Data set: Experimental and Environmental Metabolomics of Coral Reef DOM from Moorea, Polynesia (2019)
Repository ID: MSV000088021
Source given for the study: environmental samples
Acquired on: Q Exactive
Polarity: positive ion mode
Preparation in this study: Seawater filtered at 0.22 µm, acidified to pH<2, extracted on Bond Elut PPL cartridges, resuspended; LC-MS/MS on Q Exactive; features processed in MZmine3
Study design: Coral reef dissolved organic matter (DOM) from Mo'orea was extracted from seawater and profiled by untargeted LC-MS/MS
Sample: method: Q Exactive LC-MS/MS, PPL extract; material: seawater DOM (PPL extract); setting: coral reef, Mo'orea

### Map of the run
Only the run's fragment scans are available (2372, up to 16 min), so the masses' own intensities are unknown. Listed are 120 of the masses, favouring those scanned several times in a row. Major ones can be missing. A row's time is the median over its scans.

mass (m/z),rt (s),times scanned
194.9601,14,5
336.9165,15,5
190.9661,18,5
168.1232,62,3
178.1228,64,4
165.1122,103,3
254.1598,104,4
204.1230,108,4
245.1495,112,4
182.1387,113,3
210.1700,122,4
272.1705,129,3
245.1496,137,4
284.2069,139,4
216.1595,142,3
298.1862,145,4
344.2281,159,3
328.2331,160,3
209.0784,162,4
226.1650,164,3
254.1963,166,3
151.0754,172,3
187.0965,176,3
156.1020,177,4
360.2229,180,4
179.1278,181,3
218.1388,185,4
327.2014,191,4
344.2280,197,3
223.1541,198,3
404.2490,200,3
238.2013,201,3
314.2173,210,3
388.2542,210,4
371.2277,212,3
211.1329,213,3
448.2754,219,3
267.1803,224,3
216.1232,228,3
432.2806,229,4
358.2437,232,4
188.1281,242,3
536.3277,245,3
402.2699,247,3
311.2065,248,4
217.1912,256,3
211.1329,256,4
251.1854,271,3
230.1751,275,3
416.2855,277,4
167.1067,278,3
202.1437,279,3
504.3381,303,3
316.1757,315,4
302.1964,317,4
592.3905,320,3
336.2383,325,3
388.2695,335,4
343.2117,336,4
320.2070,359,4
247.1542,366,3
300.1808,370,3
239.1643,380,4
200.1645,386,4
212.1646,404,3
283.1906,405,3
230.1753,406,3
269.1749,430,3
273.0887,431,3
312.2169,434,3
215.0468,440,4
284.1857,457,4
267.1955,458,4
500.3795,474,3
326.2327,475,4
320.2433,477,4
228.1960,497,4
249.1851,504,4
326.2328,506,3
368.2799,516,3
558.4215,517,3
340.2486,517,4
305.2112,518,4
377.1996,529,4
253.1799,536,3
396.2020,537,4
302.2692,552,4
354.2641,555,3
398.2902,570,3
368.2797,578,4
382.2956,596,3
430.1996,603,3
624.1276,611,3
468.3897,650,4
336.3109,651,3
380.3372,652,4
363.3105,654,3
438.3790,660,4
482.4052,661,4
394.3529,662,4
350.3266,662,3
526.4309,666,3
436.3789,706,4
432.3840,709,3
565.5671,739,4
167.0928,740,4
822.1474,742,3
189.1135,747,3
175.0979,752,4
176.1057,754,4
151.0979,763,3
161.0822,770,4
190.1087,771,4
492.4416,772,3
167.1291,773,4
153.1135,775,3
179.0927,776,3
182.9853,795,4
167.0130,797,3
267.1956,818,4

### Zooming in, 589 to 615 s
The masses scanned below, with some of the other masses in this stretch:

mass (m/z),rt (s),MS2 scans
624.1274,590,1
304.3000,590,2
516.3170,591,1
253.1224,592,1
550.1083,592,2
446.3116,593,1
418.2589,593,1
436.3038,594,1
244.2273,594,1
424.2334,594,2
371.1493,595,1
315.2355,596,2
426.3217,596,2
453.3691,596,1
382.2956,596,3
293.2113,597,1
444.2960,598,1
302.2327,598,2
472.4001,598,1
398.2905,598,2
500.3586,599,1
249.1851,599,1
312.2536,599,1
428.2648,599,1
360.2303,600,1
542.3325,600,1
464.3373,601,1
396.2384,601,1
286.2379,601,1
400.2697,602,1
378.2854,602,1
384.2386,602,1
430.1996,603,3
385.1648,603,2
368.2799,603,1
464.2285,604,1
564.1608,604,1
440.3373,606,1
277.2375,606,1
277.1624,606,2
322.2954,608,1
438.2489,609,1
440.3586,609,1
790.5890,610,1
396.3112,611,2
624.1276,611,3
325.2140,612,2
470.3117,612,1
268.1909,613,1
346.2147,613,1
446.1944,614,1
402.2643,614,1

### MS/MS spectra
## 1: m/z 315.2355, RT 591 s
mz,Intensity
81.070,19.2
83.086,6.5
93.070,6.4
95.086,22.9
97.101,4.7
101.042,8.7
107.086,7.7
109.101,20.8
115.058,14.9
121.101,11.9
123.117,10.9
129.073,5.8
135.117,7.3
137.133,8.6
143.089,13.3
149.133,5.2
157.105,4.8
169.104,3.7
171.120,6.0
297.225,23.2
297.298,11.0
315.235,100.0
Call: Peaks explained: 297.225 C18H33OS+, 95.086 C7H11+. Formula only (level 4): ion C18H35O2S+; adduct uncertain.

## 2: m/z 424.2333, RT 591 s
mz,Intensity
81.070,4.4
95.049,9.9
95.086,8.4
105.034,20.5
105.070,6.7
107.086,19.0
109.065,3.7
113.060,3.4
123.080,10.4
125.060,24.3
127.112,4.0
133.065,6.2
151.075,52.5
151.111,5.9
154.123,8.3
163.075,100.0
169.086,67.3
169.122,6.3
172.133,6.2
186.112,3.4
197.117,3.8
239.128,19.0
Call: Assigned product ions: 169.086 C9H13O3+, 163.075 C10H11O2+. C22H34NO7+; most likely C22H30O7 as [M+NH4]+. No structure assigned. Confidence 0.97.

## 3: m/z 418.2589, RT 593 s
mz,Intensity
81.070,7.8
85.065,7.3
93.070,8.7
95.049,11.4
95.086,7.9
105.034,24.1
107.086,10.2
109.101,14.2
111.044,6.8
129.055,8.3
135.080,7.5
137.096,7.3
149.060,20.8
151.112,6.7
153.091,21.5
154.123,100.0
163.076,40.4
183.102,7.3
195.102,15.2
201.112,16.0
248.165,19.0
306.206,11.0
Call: Assigned ions: 163.076 C10H11O2+, 154.123 C9H16NO+, 105.034 C7H5O+. Composition C24H36NO5+; not identified further. Confidence 0.95.

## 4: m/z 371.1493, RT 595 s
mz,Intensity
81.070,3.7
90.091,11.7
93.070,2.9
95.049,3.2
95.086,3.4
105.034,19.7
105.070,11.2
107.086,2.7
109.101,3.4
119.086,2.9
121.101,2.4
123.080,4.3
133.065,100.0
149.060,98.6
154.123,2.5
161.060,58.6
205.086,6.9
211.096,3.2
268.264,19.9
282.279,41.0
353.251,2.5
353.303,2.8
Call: Assigned product ions: 161.060 C10H9O2+, 149.060 C9H9O2+, 133.065 C9H9O+, 105.034 C7H5O+. Composition C21H23O6+; not identified further. Confidence 0.95.

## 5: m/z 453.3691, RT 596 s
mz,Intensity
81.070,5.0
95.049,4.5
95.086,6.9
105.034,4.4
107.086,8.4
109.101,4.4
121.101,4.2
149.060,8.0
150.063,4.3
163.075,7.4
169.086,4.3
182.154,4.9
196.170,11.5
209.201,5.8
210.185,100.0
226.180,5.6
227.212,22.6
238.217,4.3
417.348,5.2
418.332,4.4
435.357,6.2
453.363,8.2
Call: Assigned ions: 227.212 C13H27N2O+, 210.185 C13H24NO+, 196.170 C12H22NO+, 107.086 C8H11+. Best ion formula, uncertain: C26H49N2O4+. Confidence 0.87.

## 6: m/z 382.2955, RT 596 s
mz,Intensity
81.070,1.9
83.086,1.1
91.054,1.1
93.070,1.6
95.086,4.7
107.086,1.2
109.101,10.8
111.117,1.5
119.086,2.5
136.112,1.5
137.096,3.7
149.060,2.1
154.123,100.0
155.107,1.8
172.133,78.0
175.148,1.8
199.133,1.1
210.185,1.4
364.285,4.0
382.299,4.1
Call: Assigned ions: 172.133 C9H18NO2+, 154.123 C9H16NO+, 109.101 C8H13+. Composition C22H40NO4+; not identified further. Confidence 0.99.

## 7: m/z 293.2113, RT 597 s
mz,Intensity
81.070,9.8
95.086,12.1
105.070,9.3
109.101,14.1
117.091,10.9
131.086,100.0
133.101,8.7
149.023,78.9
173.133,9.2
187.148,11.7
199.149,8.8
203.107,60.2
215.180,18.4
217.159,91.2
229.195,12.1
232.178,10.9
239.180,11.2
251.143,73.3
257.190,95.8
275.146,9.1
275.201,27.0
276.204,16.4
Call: Peaks explained: 257.190 C18H25O+, 217.159 C15H21O+, 131.086 C10H11+. Composition C18H29O3+; not identified further. Confidence 1.00.

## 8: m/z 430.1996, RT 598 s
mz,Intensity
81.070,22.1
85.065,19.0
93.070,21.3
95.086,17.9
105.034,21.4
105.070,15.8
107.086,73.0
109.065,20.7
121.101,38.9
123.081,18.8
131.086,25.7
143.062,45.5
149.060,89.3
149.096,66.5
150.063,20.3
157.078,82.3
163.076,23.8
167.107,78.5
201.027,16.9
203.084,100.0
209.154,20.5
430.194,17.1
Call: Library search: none. Formula candidates: C20H33NO7P+ 0.15. Small ions: 167.107 C10H15O2+, 149.096 C10H13O+, 131.086 C10H11+, 121.101 C9H13+, 107.086 C8H11+.

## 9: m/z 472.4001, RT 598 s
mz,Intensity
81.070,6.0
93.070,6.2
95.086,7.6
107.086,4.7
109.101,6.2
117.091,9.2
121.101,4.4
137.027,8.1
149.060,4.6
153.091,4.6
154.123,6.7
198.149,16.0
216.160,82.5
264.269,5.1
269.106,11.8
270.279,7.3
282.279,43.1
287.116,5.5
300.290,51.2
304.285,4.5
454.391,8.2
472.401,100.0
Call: Assigned product ions: 300.290 C18H38NO2+, 282.279 C18H36NO+, 216.160 C11H22NO3+, 198.149 C11H20NO2+. C27H54NO5+; most likely C27H53NO5 as [M+H]+. No structure assigned. Confidence 0.81.

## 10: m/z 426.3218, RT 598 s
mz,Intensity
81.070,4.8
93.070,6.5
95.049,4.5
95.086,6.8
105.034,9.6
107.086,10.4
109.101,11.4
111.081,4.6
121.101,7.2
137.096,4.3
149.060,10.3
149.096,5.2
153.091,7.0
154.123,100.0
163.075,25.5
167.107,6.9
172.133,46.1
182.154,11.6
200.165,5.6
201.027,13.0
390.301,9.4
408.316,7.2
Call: Best ion formula, uncertain: C24H44NO5+. A better scan would help confirm this. Confidence 0.76.

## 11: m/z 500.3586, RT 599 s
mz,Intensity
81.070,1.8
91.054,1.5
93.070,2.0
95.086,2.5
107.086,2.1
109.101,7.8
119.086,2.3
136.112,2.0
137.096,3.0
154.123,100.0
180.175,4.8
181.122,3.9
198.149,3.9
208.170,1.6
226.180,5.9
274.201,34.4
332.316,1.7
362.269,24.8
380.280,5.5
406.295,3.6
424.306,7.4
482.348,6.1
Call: Peaks explained: 424.306 C24H42NO5+, 274.201 C14H28NO4+, 154.123 C9H16NO+, 109.101 C8H13+. C27H50NO7+; most likely C27H49NO7 as [M+H]+. No structure assigned. Confidence 0.95.

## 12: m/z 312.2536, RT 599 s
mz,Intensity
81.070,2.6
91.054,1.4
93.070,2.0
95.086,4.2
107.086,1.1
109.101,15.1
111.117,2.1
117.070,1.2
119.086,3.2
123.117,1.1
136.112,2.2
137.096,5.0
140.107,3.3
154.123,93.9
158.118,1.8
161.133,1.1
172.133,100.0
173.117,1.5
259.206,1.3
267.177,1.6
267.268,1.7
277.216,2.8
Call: Composition C18H34NO3+; not identified further. Confidence 1.00.

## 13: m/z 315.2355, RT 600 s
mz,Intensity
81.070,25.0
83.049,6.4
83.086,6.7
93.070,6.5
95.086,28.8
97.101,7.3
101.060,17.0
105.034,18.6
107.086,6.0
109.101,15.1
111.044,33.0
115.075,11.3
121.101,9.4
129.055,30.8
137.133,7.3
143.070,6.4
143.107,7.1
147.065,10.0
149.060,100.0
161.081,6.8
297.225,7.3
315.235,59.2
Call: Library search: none. No confident formula. Small ions: 111.044 C6H7O2+, 109.101 C8H13+, 101.060 C5H9O2+, 95.086 C7H11+, 81.070 C6H9+.

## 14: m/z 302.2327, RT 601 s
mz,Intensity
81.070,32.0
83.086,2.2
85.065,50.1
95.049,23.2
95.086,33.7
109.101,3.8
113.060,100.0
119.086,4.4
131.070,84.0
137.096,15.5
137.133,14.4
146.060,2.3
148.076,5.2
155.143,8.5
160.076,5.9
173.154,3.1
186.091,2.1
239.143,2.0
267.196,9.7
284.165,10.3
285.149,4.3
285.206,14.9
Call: Peaks explained: 131.070 C6H11O3+, 113.060 C6H9O2+, 95.086 C7H11+, 95.049 C6H7O+, 85.065 C5H9O+, 81.070 C6H9+. Composition C16H32NO4+; not identified further. Confidence 1.00.

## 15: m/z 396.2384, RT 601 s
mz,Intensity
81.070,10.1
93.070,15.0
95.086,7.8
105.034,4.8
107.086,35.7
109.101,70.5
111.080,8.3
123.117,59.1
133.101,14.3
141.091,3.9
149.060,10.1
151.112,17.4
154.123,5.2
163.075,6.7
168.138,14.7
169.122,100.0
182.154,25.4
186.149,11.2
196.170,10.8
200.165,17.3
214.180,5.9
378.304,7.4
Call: Peaks explained: 169.122 C10H17O2+, 123.117 C9H15+, 109.101 C8H13+, 107.086 C8H11+. Composition C21H34NO6+; not identified further. Confidence 0.97.

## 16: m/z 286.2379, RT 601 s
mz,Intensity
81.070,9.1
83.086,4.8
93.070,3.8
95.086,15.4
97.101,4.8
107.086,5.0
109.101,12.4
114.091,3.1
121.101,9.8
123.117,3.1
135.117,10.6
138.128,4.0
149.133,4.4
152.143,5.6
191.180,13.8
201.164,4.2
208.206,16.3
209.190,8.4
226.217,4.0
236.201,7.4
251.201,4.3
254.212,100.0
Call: Fragment formulas: 254.212 C15H28NO2+, 208.206 C14H26N+. Composition C16H32NO3+; not identified further. Confidence 1.00.

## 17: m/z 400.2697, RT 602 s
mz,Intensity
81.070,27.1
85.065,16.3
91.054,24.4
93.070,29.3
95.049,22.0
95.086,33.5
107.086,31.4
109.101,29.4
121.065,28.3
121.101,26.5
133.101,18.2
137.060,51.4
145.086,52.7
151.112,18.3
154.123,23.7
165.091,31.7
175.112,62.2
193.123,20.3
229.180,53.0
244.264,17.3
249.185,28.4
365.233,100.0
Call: Assigned ions: 365.233 C21H33O5+, 229.180 C13H25O3+, 175.112 C12H15O+, 145.086 C7H13O3+. Best ion formula, uncertain: C21H38NO6+. Confidence 0.86.

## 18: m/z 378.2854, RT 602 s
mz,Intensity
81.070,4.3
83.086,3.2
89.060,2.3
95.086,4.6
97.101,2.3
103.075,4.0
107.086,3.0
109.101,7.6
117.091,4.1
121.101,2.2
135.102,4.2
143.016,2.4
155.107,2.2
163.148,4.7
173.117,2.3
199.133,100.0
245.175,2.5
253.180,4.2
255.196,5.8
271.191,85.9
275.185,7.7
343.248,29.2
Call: Fragments: 343.248 C19H35O5+, 199.133 C11H19O3+. C19H40NO6+; most likely C19H36O6 as [M+NH4]+. No structure assigned. Confidence 0.95.

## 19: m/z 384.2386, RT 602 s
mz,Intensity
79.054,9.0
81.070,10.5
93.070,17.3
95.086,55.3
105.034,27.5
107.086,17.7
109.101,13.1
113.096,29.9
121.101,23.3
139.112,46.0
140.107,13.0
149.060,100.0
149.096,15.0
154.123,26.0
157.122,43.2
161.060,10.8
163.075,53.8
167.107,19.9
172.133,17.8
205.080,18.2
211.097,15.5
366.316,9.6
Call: Best ion formula, uncertain: C20H34NO6+. Another ion of the same compound would help confirm this. Confidence 0.59.

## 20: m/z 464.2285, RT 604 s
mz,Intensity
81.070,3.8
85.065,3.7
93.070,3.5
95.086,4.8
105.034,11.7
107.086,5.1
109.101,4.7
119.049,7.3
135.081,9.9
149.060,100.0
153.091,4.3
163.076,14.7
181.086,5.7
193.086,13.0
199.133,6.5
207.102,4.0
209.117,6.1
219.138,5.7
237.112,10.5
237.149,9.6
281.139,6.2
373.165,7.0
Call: Fragments: 193.086 C11H13O3+, 163.076 C10H11O2+, 149.060 C9H9O2+, 105.034 C7H5O+. Best ion formula, uncertain: C24H34NO8+. Confidence 0.57.

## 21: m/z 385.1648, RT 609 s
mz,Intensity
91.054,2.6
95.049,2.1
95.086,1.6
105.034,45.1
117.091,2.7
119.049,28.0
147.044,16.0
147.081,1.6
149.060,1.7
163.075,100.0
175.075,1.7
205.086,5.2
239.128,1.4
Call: Assigned product ions: 205.086 C12H13O3+, 163.075 C10H11O2+, 147.044 C9H7O2+, 119.049 C8H7O+, 105.034 C7H5O+. Composition C22H25O6+; not identified further. Confidence 0.96.

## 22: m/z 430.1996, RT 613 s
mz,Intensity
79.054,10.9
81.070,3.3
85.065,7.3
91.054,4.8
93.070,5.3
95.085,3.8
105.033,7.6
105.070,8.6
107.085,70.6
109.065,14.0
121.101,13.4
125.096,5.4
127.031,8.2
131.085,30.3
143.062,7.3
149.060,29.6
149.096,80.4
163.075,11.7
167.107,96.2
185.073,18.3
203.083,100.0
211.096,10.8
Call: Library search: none. Formula candidates: C20H33NO7P+ 0.15. Small ions: 149.096 C10H13O+, 131.085 C10H11+, 121.101 C9H13+, 109.065 C7H9O+, 107.085 C8H11+.

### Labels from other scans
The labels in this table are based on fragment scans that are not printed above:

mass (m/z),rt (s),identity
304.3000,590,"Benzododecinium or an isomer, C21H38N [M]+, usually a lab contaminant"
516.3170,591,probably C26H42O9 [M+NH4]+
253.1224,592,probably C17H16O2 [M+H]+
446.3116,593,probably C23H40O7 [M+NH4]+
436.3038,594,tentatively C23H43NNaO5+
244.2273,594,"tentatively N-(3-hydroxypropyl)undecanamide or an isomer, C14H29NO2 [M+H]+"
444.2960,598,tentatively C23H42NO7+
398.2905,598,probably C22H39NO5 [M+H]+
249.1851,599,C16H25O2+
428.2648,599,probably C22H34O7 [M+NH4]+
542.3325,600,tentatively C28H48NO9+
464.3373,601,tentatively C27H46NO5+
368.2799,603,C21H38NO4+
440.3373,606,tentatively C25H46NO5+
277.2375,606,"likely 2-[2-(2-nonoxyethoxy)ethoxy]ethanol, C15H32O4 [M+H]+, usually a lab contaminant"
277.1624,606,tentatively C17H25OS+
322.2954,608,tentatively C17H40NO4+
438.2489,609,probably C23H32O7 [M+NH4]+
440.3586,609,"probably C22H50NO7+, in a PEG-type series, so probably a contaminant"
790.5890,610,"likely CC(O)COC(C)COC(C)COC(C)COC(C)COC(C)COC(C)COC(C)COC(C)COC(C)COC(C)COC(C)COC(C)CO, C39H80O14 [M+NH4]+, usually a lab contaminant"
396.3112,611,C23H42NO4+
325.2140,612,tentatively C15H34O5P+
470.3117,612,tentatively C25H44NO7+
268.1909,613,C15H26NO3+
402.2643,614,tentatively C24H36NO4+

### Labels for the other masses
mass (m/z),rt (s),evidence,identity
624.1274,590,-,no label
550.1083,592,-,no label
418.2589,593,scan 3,C24H36NO5+
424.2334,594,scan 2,probably C22H30O7 [M+NH4]+
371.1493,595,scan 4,C21H23O6+
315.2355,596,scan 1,C18H35O2S+
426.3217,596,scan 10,tentatively C24H44NO5+
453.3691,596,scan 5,tentatively C26H49N2O4+
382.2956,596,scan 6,C22H40NO4+
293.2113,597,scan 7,C18H29O3+
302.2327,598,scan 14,C16H32NO4+
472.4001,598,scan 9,probably C27H53NO5 [M+H]+
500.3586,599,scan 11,probably C27H49NO7 [M+H]+
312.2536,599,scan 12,C18H34NO3+
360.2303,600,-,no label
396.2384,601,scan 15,C21H34NO6+
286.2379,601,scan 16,C16H32NO3+
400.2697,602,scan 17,tentatively C21H38NO6+
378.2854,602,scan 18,probably C19H36O6 [M+NH4]+
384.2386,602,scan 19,tentatively C20H34NO6+
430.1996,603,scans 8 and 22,no label
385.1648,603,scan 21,C22H25O6+
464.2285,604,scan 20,tentatively C24H34NO8+
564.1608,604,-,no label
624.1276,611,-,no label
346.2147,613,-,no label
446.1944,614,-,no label